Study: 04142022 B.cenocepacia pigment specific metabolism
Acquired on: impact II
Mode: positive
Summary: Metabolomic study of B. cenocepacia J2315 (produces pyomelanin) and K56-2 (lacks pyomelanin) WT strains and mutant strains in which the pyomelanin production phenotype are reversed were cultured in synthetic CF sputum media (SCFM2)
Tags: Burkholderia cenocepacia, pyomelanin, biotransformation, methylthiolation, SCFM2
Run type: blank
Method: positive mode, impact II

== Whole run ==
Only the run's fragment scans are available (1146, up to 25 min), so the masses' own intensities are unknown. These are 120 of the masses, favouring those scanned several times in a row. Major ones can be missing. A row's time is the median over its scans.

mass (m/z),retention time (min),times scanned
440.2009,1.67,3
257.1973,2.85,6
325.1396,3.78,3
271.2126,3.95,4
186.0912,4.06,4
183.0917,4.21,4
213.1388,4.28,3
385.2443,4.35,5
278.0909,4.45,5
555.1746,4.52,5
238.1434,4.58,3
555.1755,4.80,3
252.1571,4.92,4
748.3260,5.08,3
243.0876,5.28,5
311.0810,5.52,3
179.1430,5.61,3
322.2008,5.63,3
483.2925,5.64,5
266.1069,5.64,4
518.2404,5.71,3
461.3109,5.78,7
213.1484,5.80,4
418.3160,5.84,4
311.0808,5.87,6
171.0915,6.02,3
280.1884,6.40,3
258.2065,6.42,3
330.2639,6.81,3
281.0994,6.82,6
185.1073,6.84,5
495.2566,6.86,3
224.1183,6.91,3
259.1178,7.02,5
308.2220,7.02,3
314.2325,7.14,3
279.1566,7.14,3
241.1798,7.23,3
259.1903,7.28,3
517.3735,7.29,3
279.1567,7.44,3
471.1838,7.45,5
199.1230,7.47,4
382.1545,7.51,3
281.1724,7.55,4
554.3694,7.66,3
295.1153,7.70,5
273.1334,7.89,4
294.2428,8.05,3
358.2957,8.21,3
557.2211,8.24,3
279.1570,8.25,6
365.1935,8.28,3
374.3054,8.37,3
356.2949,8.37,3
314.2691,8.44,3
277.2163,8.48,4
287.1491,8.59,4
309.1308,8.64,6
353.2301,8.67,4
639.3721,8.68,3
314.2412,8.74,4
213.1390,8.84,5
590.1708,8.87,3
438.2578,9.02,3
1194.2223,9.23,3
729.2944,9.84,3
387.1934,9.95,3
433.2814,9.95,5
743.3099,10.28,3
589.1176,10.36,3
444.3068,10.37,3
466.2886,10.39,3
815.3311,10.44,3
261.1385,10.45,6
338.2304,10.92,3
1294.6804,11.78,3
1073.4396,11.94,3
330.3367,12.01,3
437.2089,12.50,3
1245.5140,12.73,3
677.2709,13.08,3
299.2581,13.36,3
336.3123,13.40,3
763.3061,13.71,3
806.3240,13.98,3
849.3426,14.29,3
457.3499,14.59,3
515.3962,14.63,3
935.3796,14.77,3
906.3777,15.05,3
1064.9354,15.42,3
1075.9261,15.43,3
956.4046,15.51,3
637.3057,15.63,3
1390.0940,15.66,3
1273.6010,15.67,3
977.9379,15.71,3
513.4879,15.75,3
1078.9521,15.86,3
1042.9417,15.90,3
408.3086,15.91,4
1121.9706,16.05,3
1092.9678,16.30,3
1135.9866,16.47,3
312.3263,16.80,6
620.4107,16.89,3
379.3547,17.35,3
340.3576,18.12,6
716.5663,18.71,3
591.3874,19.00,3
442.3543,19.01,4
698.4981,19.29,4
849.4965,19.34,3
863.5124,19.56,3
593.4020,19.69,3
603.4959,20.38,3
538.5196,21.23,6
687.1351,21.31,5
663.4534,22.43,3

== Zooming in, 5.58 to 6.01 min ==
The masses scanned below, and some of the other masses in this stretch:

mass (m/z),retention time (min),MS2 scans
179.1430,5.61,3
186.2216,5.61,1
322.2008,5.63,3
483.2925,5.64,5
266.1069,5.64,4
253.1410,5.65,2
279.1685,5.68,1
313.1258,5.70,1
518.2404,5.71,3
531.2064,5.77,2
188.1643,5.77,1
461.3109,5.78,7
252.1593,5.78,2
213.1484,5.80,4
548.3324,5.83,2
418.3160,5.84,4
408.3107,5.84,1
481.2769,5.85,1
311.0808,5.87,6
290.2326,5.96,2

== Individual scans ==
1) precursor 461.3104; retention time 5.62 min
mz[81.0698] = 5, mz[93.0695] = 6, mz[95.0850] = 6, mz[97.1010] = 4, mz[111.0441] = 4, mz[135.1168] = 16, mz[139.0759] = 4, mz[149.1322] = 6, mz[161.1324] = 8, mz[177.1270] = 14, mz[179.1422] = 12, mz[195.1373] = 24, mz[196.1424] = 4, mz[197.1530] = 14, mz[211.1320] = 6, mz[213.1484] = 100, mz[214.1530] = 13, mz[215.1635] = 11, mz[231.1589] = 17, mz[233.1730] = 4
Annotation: Ion formula C24H45O8+; adduct and structure open. Confidence 1.00.
Assigned peaks:
  81.0698 C6H9+
  93.0695 C7H9+
  95.0850 C7H11+
  135.1168 C10H15+
  139.0759 C8H11O2+
  149.1322 C11H17+
  161.1324 C12H17+
  177.1270 C12H17O+
  179.1422 C12H19O+
  195.1373 C12H19O2+
  197.1530 C12H21O2+
  211.1320 C12H19O3+
  213.1484 C12H21O3+
  215.1635 C12H23O3+
  231.1589 C12H23O4+

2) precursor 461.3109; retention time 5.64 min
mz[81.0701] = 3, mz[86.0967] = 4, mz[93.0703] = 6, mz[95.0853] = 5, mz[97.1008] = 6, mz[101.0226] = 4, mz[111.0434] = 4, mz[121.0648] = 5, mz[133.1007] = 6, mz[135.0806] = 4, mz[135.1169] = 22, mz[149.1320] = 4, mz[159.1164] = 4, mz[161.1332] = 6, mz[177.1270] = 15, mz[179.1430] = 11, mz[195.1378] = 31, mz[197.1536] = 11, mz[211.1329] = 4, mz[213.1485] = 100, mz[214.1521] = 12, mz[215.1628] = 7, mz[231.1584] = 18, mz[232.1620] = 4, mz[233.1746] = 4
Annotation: Ion formula C24H45O8+; adduct and structure open. Confidence 1.00.
Assigned peaks:
  93.0703 C7H9+
  95.0853 C7H11+
  97.1008 C7H13+
  111.0434 C6H7O2+
  121.0648 C8H9O+
  133.1007 C10H13+
  135.0806 C9H11O+
  135.1169 C10H15+
  149.1320 C11H17+
  161.1332 C12H17+
  177.1270 C12H17O+
  179.1430 C12H19O+
  195.1378 C12H19O2+
  197.1536 C12H21O2+
  211.1329 C12H19O3+
  213.1485 C12H21O3+
  231.1584 C12H23O4+

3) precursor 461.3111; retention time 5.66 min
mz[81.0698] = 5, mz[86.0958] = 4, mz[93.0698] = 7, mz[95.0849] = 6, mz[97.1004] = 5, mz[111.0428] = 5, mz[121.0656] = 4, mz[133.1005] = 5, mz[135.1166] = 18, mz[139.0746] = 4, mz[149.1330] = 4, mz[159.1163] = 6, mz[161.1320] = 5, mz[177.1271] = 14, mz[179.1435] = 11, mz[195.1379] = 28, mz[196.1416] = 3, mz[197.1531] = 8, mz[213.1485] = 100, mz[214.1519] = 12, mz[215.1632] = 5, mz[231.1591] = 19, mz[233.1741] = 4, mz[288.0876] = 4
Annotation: Ion formula C24H45O8+; adduct and structure open. Confidence 1.00.
Assigned peaks:
  81.0698 C6H9+
  93.0698 C7H9+
  95.0849 C7H11+
  97.1004 C7H13+
  133.1005 C10H13+
  135.1166 C10H15+
  139.0746 C8H11O2+
  159.1163 C12H15+
  161.1320 C12H17+
  177.1271 C12H17O+
  179.1435 C12H19O+
  195.1379 C12H19O2+
  197.1531 C12H21O2+
  213.1485 C12H21O3+
  215.1632 C12H23O3+
  231.1591 C12H23O4+

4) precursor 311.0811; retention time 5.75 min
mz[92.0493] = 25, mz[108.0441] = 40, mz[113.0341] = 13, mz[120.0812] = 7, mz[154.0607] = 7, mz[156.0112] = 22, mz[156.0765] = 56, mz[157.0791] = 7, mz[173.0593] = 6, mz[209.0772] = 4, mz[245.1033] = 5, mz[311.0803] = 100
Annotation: Formula C12H14N4O4S, ion [M+H]+. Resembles Sulfadimethoxine (c1cc(S(=O)(=O)Nc2cc(OC)nc(OC)n2)ccc1N) but not peak for peak; possibly an isomer. Alternative with the same formula: Sulfadoxine (COc1ncnc(NS(=O)(=O)c2ccc(N)cc2)c1OC). Compound class: Benzenoids / Benzene and substituted derivatives.
Assigned peaks:
  92.0493 C6H6N+
  108.0441 C6H6NO+
  154.0607 C6H8N3O2+
  156.0112 C6H6NO2S+
  156.0765 C6H10N3O2+
  245.1033 C12H13N4O2+
  311.0803 C12H15N4O4S+ (precursor)

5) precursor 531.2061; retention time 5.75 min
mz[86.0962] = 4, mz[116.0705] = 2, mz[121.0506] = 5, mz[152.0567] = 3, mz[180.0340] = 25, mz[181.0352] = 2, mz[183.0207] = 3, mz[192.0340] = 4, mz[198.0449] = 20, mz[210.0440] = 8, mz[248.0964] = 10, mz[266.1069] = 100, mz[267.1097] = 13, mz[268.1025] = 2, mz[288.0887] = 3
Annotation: Tentative composition C22H31N10O2S2+. Another ion of the same compound would help confirm this. Confidence 0.55.
Assigned peaks:
  86.0962 C5H12N+
  121.0506 C5H5N4+
  180.0340 C6H6N5S+
  198.0449 C6H8N5OS+
  210.0440 C7H8N5OS+
  248.0964 C11H14N5S+
  266.1069 C11H16N5OS+

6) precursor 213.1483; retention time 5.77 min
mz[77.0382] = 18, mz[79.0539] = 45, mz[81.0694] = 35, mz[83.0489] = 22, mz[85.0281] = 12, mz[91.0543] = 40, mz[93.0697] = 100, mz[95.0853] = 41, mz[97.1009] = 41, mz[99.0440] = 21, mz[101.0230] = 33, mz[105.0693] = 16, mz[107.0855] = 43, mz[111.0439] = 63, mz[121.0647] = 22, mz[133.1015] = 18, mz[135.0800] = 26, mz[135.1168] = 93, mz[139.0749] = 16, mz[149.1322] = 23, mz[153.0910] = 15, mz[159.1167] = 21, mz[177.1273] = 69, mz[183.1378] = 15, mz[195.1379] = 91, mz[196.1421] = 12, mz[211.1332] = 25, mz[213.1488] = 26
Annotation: Ion formula C12H21O3+; adduct and structure open. Confidence 1.00.
Assigned peaks:
  77.0382 C6H5+
  79.0539 C6H7+
  81.0694 C6H9+
  83.0489 C5H7O+
  85.0281 C4H5O2+
  91.0543 C7H7+
  93.0697 C7H9+
  95.0853 C7H11+
  97.1009 C7H13+
  99.0440 C5H7O2+
  101.0230 C4H5O3+
  105.0693 C8H9+
  107.0855 C8H11+
  111.0439 C6H7O2+
  133.1015 C10H13+
  135.0800 C9H11O+
  135.1168 C10H15+
  139.0749 C8H11O2+
  149.1322 C11H17+
  153.0910 C9H13O2+
  159.1167 C12H15+
  177.1273 C12H17O+
  183.1378 C11H19O2+
  195.1379 C12H19O2+
  213.1488 C12H21O3+ (precursor)

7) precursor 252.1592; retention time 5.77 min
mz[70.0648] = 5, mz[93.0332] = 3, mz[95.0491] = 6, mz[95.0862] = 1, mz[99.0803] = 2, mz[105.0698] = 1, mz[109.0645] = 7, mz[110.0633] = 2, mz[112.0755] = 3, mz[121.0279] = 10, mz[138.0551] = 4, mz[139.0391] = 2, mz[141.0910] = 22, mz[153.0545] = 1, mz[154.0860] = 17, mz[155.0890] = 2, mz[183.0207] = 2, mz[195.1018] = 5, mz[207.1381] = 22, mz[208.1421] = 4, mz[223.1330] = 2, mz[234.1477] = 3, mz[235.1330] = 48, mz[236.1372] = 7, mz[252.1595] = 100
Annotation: Ion formula C14H22NO3+; adduct and structure open. Confidence 1.00. Class: Pyrans.
Assigned peaks:
  70.0648 C4H8N+
  93.0332 C6H5O+
  95.0491 C6H7O+
  99.0803 C6H11O+
  109.0645 C7H9O+
  112.0755 C6H10NO+
  121.0279 C7H5O2+
  138.0551 C7H8NO2+
  141.0910 C8H13O2+
  154.0860 C8H12NO2+
  195.1018 C11H15O3+
  207.1381 C13H19O2+
  223.1330 C13H19O3+
  234.1477 C14H20NO2+
  235.1330 C14H19O3+
  252.1595 C14H22NO3+ (precursor)

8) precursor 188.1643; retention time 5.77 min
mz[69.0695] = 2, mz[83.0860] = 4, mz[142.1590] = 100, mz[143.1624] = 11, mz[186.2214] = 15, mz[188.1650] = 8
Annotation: Tentative composition C10H22NO2+. Confidence 0.76. Class: Carboxylic acids and derivatives.
Assigned peaks:
  142.1590 C9H20N+
  188.1650 C10H22NO2+ (precursor)

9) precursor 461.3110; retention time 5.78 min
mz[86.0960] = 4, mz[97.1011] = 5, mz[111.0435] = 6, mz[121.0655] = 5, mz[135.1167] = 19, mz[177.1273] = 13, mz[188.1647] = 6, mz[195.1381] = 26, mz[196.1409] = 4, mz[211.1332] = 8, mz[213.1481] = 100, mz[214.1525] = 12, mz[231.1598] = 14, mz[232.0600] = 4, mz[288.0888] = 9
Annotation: Ion formula C24H45O8+; adduct and structure open. Confidence 1.00.
Assigned peaks:
  97.1011 C7H13+
  111.0435 C6H7O2+
  121.0655 C8H9O+
  135.1167 C10H15+
  177.1273 C12H17O+
  195.1381 C12H19O2+
  211.1332 C12H19O3+
  213.1481 C12H21O3+

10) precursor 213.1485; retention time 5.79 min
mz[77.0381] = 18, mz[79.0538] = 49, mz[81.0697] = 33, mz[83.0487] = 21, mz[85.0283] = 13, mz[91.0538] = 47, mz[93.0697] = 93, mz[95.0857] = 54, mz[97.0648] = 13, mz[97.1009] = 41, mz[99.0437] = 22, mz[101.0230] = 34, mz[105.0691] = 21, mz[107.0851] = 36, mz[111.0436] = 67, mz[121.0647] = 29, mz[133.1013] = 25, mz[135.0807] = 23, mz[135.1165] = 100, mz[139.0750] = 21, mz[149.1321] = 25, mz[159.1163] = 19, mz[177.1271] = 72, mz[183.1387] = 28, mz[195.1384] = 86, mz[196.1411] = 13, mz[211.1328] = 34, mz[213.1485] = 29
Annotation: Ion formula C12H21O3+; adduct and structure open. Confidence 1.00.
Assigned peaks:
  77.0381 C6H5+
  79.0538 C6H7+
  81.0697 C6H9+
  83.0487 C5H7O+
  85.0283 C4H5O2+
  91.0538 C7H7+
  93.0697 C7H9+
  95.0857 C7H11+
  97.0648 C6H9O+
  97.1009 C7H13+
  99.0437 C5H7O2+
  101.0230 C4H5O3+
  105.0691 C8H9+
  107.0851 C8H11+
  111.0436 C6H7O2+
  133.1013 C10H13+
  135.0807 C9H11O+
  135.1165 C10H15+
  139.0750 C8H11O2+
  149.1321 C11H17+
  159.1163 C12H15+
  177.1271 C12H17O+
  195.1384 C12H19O2+
  213.1485 C12H21O3+ (precursor)

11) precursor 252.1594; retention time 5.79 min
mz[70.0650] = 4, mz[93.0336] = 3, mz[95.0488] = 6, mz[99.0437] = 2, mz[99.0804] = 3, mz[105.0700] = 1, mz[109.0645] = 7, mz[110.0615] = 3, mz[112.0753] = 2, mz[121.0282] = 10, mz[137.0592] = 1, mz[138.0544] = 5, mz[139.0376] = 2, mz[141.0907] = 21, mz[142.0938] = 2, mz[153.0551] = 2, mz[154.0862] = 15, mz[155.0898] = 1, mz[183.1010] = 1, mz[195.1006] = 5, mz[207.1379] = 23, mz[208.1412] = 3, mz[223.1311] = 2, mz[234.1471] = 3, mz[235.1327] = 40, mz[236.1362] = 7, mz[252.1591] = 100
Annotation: Ion formula C14H22NO3+; adduct and structure open. Confidence 1.00.
Assigned peaks:
  70.0650 C4H8N+
  93.0336 C6H5O+
  95.0488 C6H7O+
  99.0437 C5H7O2+
  99.0804 C6H11O+
  109.0645 C7H9O+
  112.0753 C6H10NO+
  121.0282 C7H5O2+
  138.0544 C7H8NO2+
  141.0907 C8H13O2+
  153.0551 C8H9O3+
  154.0862 C8H12NO2+
  195.1006 C11H15O3+
  207.1379 C13H19O2+
  235.1327 C14H19O3+
  252.1591 C14H22NO3+ (precursor)

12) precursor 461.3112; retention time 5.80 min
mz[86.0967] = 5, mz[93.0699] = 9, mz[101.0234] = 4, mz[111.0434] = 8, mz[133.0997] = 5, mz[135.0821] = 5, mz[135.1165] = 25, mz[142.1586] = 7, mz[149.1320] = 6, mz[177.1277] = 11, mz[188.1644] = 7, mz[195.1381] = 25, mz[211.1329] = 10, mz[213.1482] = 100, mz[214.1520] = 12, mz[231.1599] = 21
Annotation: Ion formula C24H45O8+; adduct and structure open. Confidence 1.00.
Assigned peaks:
  93.0699 C7H9+
  101.0234 C4H5O3+
  111.0434 C6H7O2+
  135.1165 C10H15+
  149.1320 C11H17+
  177.1277 C12H17O+
  195.1381 C12H19O2+
  211.1329 C12H19O3+
  213.1482 C12H21O3+

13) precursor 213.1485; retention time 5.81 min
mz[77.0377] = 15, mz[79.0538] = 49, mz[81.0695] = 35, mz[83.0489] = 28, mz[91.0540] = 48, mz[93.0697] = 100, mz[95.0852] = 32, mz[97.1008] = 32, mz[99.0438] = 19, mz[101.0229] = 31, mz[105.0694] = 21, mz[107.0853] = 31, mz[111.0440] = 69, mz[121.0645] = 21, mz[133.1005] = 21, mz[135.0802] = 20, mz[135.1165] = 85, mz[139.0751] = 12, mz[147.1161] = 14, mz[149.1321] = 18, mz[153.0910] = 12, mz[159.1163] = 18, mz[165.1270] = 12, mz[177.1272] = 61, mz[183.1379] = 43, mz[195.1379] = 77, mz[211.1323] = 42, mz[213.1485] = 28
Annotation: Ion formula C12H21O3+; adduct and structure open. Confidence 1.00.
Assigned peaks:
  77.0377 C6H5+
  79.0538 C6H7+
  81.0695 C6H9+
  83.0489 C5H7O+
  91.0540 C7H7+
  93.0697 C7H9+
  95.0852 C7H11+
  97.1008 C7H13+
  99.0438 C5H7O2+
  101.0229 C4H5O3+
  105.0694 C8H9+
  107.0853 C8H11+
  111.0440 C6H7O2+
  133.1005 C10H13+
  135.0802 C9H11O+
  135.1165 C10H15+
  139.0751 C8H11O2+
  147.1161 C11H15+
  149.1321 C11H17+
  153.0910 C9H13O2+
  159.1163 C12H15+
  165.1270 C11H17O+
  177.1272 C12H17O+
  183.1379 C11H19O2+
  195.1379 C12H19O2+
  213.1485 C12H21O3+ (precursor)

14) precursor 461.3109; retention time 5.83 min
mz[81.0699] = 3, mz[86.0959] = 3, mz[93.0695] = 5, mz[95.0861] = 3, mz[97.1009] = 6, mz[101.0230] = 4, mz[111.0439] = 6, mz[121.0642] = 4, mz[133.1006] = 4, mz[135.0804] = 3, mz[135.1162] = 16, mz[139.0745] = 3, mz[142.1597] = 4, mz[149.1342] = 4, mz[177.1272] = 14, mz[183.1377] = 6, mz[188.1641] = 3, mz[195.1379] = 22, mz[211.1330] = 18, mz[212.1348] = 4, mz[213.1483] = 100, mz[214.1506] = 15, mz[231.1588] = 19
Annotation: Ion formula C24H45O8+; adduct and structure open. Confidence 1.00.
Assigned peaks:
  93.0695 C7H9+
  97.1009 C7H13+
  101.0230 C4H5O3+
  111.0439 C6H7O2+
  135.1162 C10H15+
  177.1272 C12H17O+
  183.1377 C11H19O2+
  195.1379 C12H19O2+
  211.1330 C12H19O3+
  213.1483 C12H21O3+
  231.1588 C12H23O4+

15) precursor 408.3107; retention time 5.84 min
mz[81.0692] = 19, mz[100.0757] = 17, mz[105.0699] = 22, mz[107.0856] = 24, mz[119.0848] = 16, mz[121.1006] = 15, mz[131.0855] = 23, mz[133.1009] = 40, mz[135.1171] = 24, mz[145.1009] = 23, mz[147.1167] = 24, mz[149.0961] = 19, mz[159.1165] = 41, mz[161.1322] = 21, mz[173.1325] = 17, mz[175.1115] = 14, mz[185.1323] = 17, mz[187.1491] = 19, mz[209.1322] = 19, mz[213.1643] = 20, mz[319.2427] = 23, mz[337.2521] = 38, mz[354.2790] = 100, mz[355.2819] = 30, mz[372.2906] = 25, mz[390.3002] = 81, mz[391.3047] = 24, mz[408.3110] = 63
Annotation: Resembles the [M+H]+ spectrum of 3a,7k-chenodeoxy-cholic-acid (CC(CCC(=O)O)C1CCC2C3C(=O)CC4CC(O)CCC4(C)C3CCC12C, m/z 391.2843); the precursor differs by +H3N. 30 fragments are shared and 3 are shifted. That gives C24H42NO4+. The scaffold is a hypothesis.
Assigned peaks:
  81.0692 C6H9+
  105.0699 C8H9+
  107.0856 C8H11+
  119.0848 C9H11+
  121.1006 C9H13+
  131.0855 C10H11+
  133.1009 C10H13+
  135.1171 C10H15+
  145.1009 C11H13+
  147.1167 C11H15+
  159.1165 C12H15+
  161.1322 C12H17+
  173.1325 C13H17+
  185.1323 C14H17+
  209.1322 C16H17+
  213.1643 C16H21+
  337.2521 C24H33O+
  354.2790 C24H36NO+
  390.3002 C24H40NO3+
  408.3110 C24H42NO4+ (precursor)

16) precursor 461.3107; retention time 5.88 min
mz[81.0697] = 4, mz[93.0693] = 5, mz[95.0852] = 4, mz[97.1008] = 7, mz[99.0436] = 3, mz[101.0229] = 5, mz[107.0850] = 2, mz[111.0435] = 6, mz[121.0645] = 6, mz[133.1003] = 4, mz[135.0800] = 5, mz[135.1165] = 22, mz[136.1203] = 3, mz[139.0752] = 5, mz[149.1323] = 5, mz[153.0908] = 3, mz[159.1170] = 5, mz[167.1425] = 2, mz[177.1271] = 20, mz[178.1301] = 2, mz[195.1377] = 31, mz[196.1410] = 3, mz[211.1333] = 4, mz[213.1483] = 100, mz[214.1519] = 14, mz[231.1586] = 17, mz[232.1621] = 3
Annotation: Ion formula C24H45O8+; adduct and structure open. Confidence 1.00.
Assigned peaks:
  81.0697 C6H9+
  93.0693 C7H9+
  97.1008 C7H13+
  101.0229 C4H5O3+
  111.0435 C6H7O2+
  121.0645 C8H9O+
  133.1003 C10H13+
  135.0800 C9H11O+
  135.1165 C10H15+
  139.0752 C8H11O2+
  149.1323 C11H17+
  159.1170 C12H15+
  177.1271 C12H17O+
  195.1377 C12H19O2+
  211.1333 C12H19O3+
  213.1483 C12H21O3+
  231.1586 C12H23O4+

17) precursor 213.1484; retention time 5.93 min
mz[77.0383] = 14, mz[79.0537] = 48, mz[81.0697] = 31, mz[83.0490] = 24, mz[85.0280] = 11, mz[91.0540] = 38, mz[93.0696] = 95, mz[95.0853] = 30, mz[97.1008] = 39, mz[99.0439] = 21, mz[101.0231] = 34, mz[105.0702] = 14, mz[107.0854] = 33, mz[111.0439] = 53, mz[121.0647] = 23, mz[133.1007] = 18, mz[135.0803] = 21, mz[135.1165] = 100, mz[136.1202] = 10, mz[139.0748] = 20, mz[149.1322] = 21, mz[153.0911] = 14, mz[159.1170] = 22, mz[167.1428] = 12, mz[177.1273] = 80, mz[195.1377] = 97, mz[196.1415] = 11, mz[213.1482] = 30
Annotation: Ion formula C12H21O3+; adduct and structure open. Confidence 1.00.
Assigned peaks:
  77.0383 C6H5+
  79.0537 C6H7+
  81.0697 C6H9+
  83.0490 C5H7O+
  85.0280 C4H5O2+
  91.0540 C7H7+
  93.0696 C7H9+
  95.0853 C7H11+
  97.1008 C7H13+
  99.0439 C5H7O2+
  101.0231 C4H5O3+
  105.0702 C8H9+
  107.0854 C8H11+
  111.0439 C6H7O2+
  133.1007 C10H13+
  135.0803 C9H11O+
  135.1165 C10H15+
  139.0748 C8H11O2+
  149.1322 C11H17+
  153.0911 C9H13O2+
  159.1170 C12H15+
  167.1428 C11H19O+
  177.1273 C12H17O+
  195.1377 C12H19O2+
  213.1482 C12H21O3+ (precursor)

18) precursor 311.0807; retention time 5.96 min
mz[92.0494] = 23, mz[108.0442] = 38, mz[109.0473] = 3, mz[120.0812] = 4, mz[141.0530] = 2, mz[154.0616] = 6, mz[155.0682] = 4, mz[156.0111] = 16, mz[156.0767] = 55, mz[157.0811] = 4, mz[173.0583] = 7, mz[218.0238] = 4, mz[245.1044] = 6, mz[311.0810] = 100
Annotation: C12H14N4O4S, seen as [M+H]+. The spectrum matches Sulfadimethoxine, COc1cc(NS(=O)(=O)c2ccc(N)cc2)nc(OC)n1 (MSI level 2). Could also be Sulfadoxine (COc1ncnc(NS(=O)(=O)c2ccc(N)cc2)c1OC). Class: Benzenoids / Benzene and substituted derivatives.
Assigned peaks:
  92.0494 C6H6N+
  108.0442 C6H6NO+
  154.0616 C6H8N3O2+
  156.0111 C6H6NO2S+
  156.0767 C6H10N3O2+
  173.0583 C9H7N3O+•
  311.0810 C12H15N4O4S+ (precursor)

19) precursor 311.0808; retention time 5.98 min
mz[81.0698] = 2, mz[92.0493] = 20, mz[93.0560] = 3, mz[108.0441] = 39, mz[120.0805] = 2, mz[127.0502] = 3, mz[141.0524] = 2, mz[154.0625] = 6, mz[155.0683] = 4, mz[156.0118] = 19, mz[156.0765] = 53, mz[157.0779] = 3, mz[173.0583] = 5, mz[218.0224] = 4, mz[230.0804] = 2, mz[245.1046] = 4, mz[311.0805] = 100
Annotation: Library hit: Sulfadimethoxine; C12H14N4O4S; [M+H]+; COc1cc(NS(=O)(=O)c2ccc(N)cc2)nc(OC)n1. Could also be Sulfadoxine (COc1ncnc(NS(=O)(=O)c2ccc(N)cc2)c1OC).
Assigned peaks:
  92.0493 C6H6N+
  108.0441 C6H6NO+
  127.0502 C5H7N2O2+
  154.0625 C8H10O3+•
  156.0118 C6H6NO2S+
  156.0765 C6H10N3O2+
  173.0583 C9H7N3O+•
  218.0224 C6H8N3O4S+
  311.0805 C12H15N4O4S+ (precursor)

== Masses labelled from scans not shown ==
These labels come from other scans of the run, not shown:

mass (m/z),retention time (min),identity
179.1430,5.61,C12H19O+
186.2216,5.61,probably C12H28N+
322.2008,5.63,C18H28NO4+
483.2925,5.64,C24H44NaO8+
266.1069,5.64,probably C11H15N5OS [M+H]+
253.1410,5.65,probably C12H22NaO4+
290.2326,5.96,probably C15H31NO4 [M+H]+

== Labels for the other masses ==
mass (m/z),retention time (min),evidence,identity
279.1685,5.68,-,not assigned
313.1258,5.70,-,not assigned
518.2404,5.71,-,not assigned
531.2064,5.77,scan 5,tentatively C22H31N10O2S2+
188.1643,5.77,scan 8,tentatively C10H22NO2+
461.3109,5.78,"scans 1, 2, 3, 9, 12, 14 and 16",C24H45O8+
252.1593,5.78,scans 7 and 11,C14H22NO3+
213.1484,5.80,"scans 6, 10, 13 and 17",C12H21O3+
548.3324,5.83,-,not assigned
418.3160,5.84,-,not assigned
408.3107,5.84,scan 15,C24H42NO4+
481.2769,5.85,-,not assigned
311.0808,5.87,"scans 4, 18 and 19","putatively Sulfadimethoxine or an isomer, C12H14N4O4S [M+H]+, often an added standard"